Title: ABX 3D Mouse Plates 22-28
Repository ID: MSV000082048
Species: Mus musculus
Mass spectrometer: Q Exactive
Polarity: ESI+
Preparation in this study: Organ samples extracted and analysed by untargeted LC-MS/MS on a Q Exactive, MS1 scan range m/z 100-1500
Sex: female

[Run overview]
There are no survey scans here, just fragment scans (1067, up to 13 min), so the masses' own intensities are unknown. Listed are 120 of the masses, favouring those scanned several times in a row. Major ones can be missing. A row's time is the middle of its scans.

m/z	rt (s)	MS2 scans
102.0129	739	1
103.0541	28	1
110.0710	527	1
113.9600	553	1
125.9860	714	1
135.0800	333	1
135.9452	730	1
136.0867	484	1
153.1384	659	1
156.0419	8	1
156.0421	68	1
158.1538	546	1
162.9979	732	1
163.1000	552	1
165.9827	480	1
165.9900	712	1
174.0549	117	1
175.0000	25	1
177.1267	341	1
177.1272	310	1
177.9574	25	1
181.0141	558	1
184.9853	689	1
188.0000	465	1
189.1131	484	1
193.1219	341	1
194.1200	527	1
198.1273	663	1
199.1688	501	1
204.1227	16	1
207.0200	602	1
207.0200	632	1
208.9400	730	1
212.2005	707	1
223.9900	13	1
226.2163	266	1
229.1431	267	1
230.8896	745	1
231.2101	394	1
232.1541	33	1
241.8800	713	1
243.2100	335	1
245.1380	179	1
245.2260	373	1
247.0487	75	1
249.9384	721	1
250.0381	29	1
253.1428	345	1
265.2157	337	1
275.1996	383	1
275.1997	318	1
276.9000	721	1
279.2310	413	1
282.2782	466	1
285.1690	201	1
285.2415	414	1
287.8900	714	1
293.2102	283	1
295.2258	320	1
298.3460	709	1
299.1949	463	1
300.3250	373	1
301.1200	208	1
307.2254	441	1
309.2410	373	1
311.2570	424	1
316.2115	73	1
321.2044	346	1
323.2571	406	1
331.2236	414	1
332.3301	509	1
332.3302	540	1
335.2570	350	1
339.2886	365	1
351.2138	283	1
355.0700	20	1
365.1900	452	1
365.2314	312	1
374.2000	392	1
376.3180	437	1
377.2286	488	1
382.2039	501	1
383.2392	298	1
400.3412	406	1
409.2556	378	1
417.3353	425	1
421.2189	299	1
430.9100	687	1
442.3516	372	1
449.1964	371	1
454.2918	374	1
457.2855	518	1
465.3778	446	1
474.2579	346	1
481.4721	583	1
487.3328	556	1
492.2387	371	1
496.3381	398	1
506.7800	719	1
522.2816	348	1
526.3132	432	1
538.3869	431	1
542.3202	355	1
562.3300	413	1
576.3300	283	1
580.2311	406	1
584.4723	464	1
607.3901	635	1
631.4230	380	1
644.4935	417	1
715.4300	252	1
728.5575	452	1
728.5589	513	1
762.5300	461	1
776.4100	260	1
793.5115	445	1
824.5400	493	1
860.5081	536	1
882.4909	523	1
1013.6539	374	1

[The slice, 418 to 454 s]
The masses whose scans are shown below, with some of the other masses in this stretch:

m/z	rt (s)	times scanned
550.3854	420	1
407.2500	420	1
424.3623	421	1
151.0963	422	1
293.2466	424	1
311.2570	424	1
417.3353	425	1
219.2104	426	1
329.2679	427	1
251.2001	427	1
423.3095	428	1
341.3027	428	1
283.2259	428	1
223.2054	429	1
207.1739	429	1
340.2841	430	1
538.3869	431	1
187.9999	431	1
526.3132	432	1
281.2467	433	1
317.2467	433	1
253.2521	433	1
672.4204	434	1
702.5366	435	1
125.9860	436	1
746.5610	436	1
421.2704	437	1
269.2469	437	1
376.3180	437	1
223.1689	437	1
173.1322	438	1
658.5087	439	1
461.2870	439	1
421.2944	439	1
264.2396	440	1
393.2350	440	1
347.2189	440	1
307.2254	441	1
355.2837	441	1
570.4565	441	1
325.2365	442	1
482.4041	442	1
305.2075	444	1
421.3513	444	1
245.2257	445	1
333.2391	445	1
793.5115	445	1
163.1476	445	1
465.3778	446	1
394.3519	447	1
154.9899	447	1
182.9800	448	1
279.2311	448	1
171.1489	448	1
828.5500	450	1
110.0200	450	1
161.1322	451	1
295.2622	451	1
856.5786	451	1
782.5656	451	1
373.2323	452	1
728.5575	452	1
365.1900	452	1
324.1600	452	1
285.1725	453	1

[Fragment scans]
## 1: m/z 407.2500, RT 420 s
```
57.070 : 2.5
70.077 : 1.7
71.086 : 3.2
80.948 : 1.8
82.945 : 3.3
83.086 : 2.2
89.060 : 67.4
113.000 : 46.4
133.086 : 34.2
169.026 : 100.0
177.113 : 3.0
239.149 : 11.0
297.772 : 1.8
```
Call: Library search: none. No confident formula. Fragments with one fitting formula: 133.086 C6H13O3+, 89.060 C4H9O2+. Commonly read as 133.086 (polyethylene glycol unit), 89.060 (polyethylene glycol unit), though other structures fit.

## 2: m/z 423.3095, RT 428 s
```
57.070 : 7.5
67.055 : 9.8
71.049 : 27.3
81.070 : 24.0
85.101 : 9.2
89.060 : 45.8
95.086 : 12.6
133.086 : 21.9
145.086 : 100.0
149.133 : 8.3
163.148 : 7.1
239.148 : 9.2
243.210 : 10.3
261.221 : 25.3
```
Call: Composition C25H43O5+; not identified further. (p = 1.00).
Assigned peaks: 57.070: C4H9+; 67.055: C5H7+; 71.049: C4H7O+; 81.070: C6H9+; 85.101: C6H13+; 95.086: C7H11+; 145.086: C7H13O3+; 149.133: C11H17+; 163.148: C12H19+; 243.210: C18H27+; 261.221: C18H29O+

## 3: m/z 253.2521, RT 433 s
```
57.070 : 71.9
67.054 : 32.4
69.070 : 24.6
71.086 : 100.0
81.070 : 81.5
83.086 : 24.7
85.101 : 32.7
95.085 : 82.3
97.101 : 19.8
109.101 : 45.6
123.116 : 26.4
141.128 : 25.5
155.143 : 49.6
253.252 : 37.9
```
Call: Level 3: related to the [M+H-H2O]+ ion of stearic acid, CCCCCCCCCCCCCCCCCC(=O)O, with -CH2 (-14.0157 Da). (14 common, 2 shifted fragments) That gives C17H33O+. The link is tentative.
Assigned peaks: 57.070: C4H9+; 67.054: C5H7+; 69.070: C5H9+; 71.086: C5H11+; 81.070: C6H9+; 83.086: C6H11+; 85.101: C6H13+; 95.085: C7H11+; 97.101: C7H13+; 109.101: C8H13+; 123.116: C9H15+; 253.252: precursor

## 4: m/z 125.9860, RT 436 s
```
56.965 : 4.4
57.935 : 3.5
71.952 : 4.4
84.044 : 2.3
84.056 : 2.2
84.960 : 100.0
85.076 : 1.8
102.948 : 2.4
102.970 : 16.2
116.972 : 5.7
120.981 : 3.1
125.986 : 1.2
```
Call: Likely inorganic or metal-containing ion. (p = 0.80)

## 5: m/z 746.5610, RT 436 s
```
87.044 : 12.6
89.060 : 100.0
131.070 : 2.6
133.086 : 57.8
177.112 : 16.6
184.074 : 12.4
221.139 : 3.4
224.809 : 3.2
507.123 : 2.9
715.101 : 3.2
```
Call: Ion formula probably C37H80NO13+. (p = 0.66).
Assigned peaks: 87.044: C4H7O2+; 89.060: C4H9O2+; 133.086: C6H13O3+; 177.112: C8H17O4+
Candidates for C37H76O13 [M+NH4]+, with the chance of each: 0.16 CCCCCCCCCCCCCOCCOCCOCCOCCOCCOCCOCCOCCOCCOCCOCCOCCO; 0.06 CCCCCCCCCCCC(C)OCCOCCOCCOCCOCCOCCOCCOCCOCCOCCOCCOCCO (in silico); 0.78 not listed

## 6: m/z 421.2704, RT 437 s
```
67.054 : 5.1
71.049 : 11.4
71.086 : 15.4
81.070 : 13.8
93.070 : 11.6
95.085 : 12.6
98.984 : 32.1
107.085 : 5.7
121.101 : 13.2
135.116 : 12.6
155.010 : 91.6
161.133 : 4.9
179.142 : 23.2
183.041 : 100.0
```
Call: Ion formula probably C21H42O6P+. This scan alone may not settle the call. (p = 0.73).
Assigned peaks: 67.054: C5H7+; 71.049: C4H7O+; 71.086: C5H11+; 81.070: C6H9+; 93.070: C7H9+; 95.085: C7H11+; 98.984: H4O4P+; 107.085: C8H11+; 121.101: C9H13+; 135.116: C10H15+; 155.010: C3H8O5P+; 161.133: C12H17+; 179.142: C12H19O+; 183.041: C5H12O5P+
Candidates for C21H41O6P [M+H]+, with the chance of each: 0.26 CPA(18:0/0:0), CCCCCCCCCCCCCCCCCC(=O)OCC1COP(=O)(O)O1; 0.74 not listed

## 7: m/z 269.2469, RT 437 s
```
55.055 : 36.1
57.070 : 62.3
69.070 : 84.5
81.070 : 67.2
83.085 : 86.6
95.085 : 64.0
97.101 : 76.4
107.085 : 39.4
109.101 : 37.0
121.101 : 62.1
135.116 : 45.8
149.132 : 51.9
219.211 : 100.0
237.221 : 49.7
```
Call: Composition C17H33O2+; not identified further. (p = 1.00).
Assigned peaks: 55.055: C4H7+; 57.070: C4H9+; 69.070: C5H9+; 81.070: C6H9+; 83.085: C6H11+; 95.085: C7H11+; 97.101: C7H13+; 107.085: C8H11+; 109.101: C8H13+; 121.101: C9H13+; 135.116: C10H15+; 219.211: C16H27+; 237.221: C16H29O+ (loss of CH4O)
Candidates for C17H34O3 [M+H-H2O]+, with the chance of each: 0.07 methyl 7-hydroxyhexadecanoate, CCCCCCCCCC(O)CCCCCC(=O)OC; 0.07 methyl 10-hydroxyhexadecanoate, CCCCCCC(O)CCCCCCCCC(=O)OC; 0.06 methyl 8-hydroxyhexadecanoate, CCCCCCCCC(O)CCCCCCC(=O)OC; 0.05 methyl 6-hydroxyhexadecanoate, CCCCCCCCCCC(O)CCCCC(=O)OC; 0.03 methyl 9-hydroxyhexadecanoate, CCCCCCCC(O)CCCCCCCC(=O)OC; 0.72 not listed

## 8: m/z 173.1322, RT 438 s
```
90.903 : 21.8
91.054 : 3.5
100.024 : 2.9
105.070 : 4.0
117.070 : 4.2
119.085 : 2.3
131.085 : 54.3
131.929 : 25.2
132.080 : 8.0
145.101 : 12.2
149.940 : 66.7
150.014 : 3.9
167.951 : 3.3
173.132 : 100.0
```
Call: Composition C13H17+; not identified further.

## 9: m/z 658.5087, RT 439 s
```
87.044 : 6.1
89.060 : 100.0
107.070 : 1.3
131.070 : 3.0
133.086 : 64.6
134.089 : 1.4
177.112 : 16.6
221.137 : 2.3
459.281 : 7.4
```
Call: C33H72NO11+; most likely C33H68O11 as [M+NH4]+. No structure assigned. (p = 0.78).
Assigned peaks: 87.044: C4H7O2+; 89.060: C4H9O2+; 133.086: C6H13O3+; 177.112: C8H17O4+; 459.281: C20H43O11+
Candidates for C33H68O11 [M+NH4]+, with the chance of each: 0.23 C13-Alcohol-10-ethoxylate, CCCCCCCCCCCCCOCCOCCOCCOCCOCCOCCOCCOCCOCCOCCO; 0.20 CCCCCCCCCCCC(C)OCCOCCOCCOCCOCCOCCOCCOCCOCCOCCO; 0.05 CC(C)CCCCCCCCCCOCCOCCOCCOCCOCCOCCOCCOCCOCCOCCO; 0.52 not listed

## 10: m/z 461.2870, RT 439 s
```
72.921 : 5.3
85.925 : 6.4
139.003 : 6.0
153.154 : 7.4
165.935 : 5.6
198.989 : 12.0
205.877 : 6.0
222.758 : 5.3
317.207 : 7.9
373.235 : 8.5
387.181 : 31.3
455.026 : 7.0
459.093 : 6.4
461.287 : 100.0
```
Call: Ion formula probably C25H42NaO6+. This scan alone may not settle the call.

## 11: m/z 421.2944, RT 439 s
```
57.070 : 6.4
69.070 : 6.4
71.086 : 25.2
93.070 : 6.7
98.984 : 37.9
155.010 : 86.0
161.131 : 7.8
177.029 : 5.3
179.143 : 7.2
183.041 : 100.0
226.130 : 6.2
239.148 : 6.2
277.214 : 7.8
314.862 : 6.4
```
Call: Ion formula probably C25H41O5+. This scan alone may not settle the call. Much of the strong signal is not assigned to this ion.

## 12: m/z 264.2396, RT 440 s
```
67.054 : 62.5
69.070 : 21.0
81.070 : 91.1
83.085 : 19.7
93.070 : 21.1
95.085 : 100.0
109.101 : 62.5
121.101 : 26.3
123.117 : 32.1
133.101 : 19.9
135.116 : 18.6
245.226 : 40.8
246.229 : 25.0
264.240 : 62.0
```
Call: Composition C18H31O+; not identified further. (p = 0.94) Class: Fatty Acyls. What was isolated is the M+1 isotope of that ion.

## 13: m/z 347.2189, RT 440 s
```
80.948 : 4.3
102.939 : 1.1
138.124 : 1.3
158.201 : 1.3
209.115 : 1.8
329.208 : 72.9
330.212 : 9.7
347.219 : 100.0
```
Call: C19H32NaO4+; most likely C19H32O4 as [M+Na]+. No structure assigned. (p = 0.81).
Assigned peaks: 329.208: C19H30NaO3+ (loss of H2O); 347.219: precursor

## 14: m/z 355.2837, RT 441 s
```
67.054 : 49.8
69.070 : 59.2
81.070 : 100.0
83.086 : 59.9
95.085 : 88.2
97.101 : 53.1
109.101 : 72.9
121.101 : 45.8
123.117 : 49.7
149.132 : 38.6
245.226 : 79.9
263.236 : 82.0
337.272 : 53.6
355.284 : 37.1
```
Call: C21H39O4+; most likely C21H38O4 as [M+H]+. No structure assigned. (p = 0.96).
Assigned peaks: 67.054: C5H7+; 69.070: C5H9+; 81.070: C6H9+; 83.086: C6H11+; 95.085: C7H11+; 97.101: C7H13+; 109.101: C8H13+; 121.101: C9H13+; 123.117: C9H15+; 149.132: C11H17+; 245.226: C18H29+; 263.236: C18H31O+ (loss of C3H8O3); 355.284: precursor

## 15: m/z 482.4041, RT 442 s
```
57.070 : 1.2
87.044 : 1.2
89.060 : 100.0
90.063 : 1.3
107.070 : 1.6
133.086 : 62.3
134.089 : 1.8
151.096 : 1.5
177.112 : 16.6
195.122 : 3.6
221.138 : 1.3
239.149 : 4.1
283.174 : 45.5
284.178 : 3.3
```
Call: C25H56NO7+; most likely C25H52O7 as [M+NH4]+. No structure assigned. (p = 0.89).
Assigned peaks: 239.149: C10H23O6+; 283.174: C12H27O7+
Candidates for C25H52O7 [M+NH4]+, with the chance of each: 0.27 CCCCCCCCCCCCCOCCOCCOCCOCCOCCOCCO; 0.08 CCCCCCCCCCCC(C)OCCOCCOCCOCCOCCOCCO (in silico); 0.65 not listed

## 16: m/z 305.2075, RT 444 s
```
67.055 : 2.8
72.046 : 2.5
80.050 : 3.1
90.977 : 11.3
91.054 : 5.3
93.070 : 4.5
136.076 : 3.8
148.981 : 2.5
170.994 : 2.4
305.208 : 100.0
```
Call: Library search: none. No confident formula. Fragments with one fitting formula: 93.070 C7H9+, 91.054 C7H7+, 80.050 C5H6N+, 67.055 C5H7+. Commonly read as 91.054 (benzyl or tropylium), though other structures fit.

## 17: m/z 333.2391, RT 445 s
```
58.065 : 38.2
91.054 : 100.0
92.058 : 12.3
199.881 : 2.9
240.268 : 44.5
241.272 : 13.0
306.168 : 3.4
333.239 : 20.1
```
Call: Ion formula probably C19H34NaO3+. Another ion of the same compound would help confirm this.

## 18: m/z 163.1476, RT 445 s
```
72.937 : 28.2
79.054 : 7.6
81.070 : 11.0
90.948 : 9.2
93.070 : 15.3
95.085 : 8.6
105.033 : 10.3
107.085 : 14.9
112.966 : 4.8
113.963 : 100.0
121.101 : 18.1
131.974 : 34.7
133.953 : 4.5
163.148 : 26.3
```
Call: Ion formula probably C12H19+. Much of the strong signal is not assigned to this ion.

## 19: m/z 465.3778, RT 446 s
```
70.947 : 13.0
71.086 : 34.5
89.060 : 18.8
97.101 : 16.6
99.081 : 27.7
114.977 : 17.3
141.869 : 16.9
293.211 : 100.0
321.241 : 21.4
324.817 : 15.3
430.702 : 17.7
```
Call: Composition C25H53O7+; not identified further. This scan alone may not settle the call.

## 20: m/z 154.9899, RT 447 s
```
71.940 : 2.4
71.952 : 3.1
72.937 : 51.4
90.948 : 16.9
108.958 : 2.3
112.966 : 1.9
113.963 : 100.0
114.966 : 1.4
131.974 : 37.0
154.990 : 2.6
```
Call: Likely inorganic or metal-containing ion. (p = 0.80)

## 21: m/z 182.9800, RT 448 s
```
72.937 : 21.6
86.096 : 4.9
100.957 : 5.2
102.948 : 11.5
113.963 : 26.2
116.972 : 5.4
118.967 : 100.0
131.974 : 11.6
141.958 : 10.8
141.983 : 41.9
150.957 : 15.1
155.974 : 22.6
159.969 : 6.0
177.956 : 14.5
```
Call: Likely inorganic or metal-containing ion. (p = 0.80)

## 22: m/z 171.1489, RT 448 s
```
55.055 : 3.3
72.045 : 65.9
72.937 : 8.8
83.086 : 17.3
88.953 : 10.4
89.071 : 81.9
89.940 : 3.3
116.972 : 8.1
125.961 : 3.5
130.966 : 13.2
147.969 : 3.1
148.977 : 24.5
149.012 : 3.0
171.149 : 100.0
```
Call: Tentatively 3-Cyclohexyl-1,1-dimethylurea, CN(C)C(=O)NC1CCCCC1 (C9H18N2O, [M+H]+). (p = 0.58).
Assigned peaks: 55.055: C4H7+; 72.045: C3H6NO+ (loss of C6H13N); 83.086: C6H11+ (loss of C3H8N2O); 89.071: C3H9N2O+ (loss of C6H10); 171.149: precursor
Candidates for C9H18N2O [M+H]+, with the chance of each: 0.58 3-Cyclohexyl-1,1-dimethylurea, CN(C)C(=O)NC1CCCCC1; 0.42 not listed

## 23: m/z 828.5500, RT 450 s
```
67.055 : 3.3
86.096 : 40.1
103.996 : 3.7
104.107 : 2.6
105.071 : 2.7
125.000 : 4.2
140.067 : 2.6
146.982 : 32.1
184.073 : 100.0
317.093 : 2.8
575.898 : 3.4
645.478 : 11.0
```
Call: Ion formula probably C46H80NNaO8P+. (p = 0.63). Class: Glycerophospholipids.
Assigned peaks: 86.096: C5H12N+; 146.982: C2H5NaO4P+

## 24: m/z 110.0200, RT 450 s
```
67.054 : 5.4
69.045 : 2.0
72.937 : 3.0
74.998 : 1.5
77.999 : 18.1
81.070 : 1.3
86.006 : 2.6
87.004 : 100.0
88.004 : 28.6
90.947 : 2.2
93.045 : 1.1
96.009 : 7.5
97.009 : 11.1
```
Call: Likely inorganic or metal-containing ion. This scan alone may not settle the call. (p = 0.89)

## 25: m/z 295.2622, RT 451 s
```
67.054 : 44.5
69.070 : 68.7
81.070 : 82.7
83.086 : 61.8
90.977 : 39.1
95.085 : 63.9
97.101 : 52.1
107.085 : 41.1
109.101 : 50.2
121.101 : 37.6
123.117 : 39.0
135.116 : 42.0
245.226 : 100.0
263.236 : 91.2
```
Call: A weak lead: FA 18:1;O methyl ester, C19H36O3, [M+H-H2O]+. (p = 0.66).
Assigned peaks: 67.054: C5H7+; 69.070: C5H9+; 81.070: C6H9+; 83.086: C6H11+; 95.085: C7H11+; 97.101: C7H13+; 107.085: C8H11+; 109.101: C8H13+; 121.101: C9H13+; 123.117: C9H15+; 135.116: C10H15+; 245.226: C18H29+; 263.236: C18H31O+ (loss of CH4O)

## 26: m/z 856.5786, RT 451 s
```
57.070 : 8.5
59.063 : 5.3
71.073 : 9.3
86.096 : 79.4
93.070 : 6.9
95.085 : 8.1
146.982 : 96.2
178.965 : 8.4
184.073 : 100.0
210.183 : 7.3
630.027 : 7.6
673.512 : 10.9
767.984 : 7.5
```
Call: Ion formula probably C48H84NNaO8P+. (p = 0.52).
Assigned peaks: 57.070: C4H9+; 86.096: C5H12N+; 93.070: C7H9+; 95.085: C7H11+; 146.982: C2H5NaO4P+; 210.183: C11H25NNaO+

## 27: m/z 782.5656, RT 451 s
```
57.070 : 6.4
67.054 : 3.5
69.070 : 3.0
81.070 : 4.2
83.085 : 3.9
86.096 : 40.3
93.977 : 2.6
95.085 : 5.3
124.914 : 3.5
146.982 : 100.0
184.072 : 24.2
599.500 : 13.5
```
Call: C42H82NNaO8P+; most likely C42H82NO8P as [M+Na]+. No structure assigned. (p = 0.72). Class: Glycerophospholipids.
Assigned peaks: 57.070: C4H9+; 81.070: C6H9+; 86.096: C5H12N+; 95.085: C7H11+; 146.982: C2H5NaO4P+; 599.500: C37H68NaO4+

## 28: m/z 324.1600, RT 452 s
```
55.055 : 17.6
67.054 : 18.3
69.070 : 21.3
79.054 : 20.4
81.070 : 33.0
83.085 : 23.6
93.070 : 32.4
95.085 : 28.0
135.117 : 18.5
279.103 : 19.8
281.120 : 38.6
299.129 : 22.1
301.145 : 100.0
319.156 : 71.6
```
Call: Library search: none. No confident formula. Neutral losses: C2H7N to 279.103. Fragments with one fitting formula: 135.117 C10H15+, 95.085 C7H11+, 93.070 C7H9+, 83.085 C6H11+, 81.070 C6H9+, 79.054 C6H7+, 69.070 C5H9+, 67.054 C5H7+, 55.055 C4H7+.

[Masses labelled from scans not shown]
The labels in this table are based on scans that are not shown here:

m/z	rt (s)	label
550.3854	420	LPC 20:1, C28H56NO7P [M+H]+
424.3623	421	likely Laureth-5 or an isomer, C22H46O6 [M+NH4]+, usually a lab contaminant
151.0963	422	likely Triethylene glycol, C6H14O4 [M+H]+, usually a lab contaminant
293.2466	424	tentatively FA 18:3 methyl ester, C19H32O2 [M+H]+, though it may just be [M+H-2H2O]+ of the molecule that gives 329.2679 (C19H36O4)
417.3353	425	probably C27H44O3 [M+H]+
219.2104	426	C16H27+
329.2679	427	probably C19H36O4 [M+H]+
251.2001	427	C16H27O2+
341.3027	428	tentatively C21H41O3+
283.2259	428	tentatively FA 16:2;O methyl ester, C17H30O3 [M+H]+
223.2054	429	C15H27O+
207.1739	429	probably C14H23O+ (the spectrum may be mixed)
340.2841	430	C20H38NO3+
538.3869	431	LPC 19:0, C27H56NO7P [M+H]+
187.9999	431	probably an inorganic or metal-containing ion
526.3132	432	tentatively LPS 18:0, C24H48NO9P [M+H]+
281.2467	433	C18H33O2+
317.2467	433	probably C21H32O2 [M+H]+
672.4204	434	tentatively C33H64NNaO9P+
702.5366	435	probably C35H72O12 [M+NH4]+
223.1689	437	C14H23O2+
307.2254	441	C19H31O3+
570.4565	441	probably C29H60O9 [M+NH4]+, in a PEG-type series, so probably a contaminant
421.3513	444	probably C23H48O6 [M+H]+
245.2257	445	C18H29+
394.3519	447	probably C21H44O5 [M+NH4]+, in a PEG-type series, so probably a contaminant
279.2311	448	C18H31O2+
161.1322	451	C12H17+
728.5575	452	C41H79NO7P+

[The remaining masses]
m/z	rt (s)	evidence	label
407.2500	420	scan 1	no label
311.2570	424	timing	probably [M+H-H2O]+ of the molecule that gives 329.2679 (C19H36O4)
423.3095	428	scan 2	C25H43O5+
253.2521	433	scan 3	C17H33O+
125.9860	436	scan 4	probably an inorganic or metal-containing ion
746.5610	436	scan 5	tentatively C37H80NO13+
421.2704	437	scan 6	tentatively C21H42O6P+
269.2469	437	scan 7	C17H33O2+
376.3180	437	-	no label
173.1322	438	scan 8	probably C13H17+
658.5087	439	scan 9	probably C33H68O11 [M+NH4]+
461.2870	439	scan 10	tentatively C25H42NaO6+
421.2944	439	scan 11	tentatively C25H41O5+ (the spectrum may be mixed)
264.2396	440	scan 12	perhaps an isotope peak of C18H31O+
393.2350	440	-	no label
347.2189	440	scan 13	probably C19H32O4 [M+Na]+
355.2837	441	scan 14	probably C21H38O4 [M+H]+
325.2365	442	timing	probably [M+H]+ of the molecule that gives 347.2189 (C19H32O4)
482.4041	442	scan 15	probably C25H52O7 [M+NH4]+, in a PEG-type series, so probably a contaminant
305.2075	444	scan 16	no label
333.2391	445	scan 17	tentatively C19H34NaO3+
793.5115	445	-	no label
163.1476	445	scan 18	tentatively C12H19+ (the spectrum may be mixed)
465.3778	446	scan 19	probably C25H53O7+
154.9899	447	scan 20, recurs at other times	probably an inorganic or metal-containing ion (perhaps background, or a peak's tail)
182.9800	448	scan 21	probably an inorganic or metal-containing ion
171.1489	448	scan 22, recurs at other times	tentatively 3-Cyclohexyl-1,1-dimethylurea, C9H18N2O [M+H]+ (perhaps background, or a peak's tail)
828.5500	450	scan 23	tentatively C46H80NNaO8P+
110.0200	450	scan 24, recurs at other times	probably an inorganic or metal-containing ion (perhaps background, or a peak's tail)
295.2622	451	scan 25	tentatively FA 18:1;O methyl ester, C19H36O3 [M+H-H2O]+
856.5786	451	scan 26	tentatively C48H84NNaO8P+
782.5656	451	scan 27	probably C42H82NO8P [M+Na]+
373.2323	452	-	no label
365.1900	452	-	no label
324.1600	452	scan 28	no label
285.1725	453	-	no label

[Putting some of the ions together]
- At 427 s, 2 masses probably come from one molecule, C19H36O4: 329.2679 [M+H]+ and 311.2570 [M+H-H2O]+.
- At 440 s, 2 masses probably come from one molecule, C19H32O4: 347.2189 [M+Na]+ and 325.2365 [M+H]+.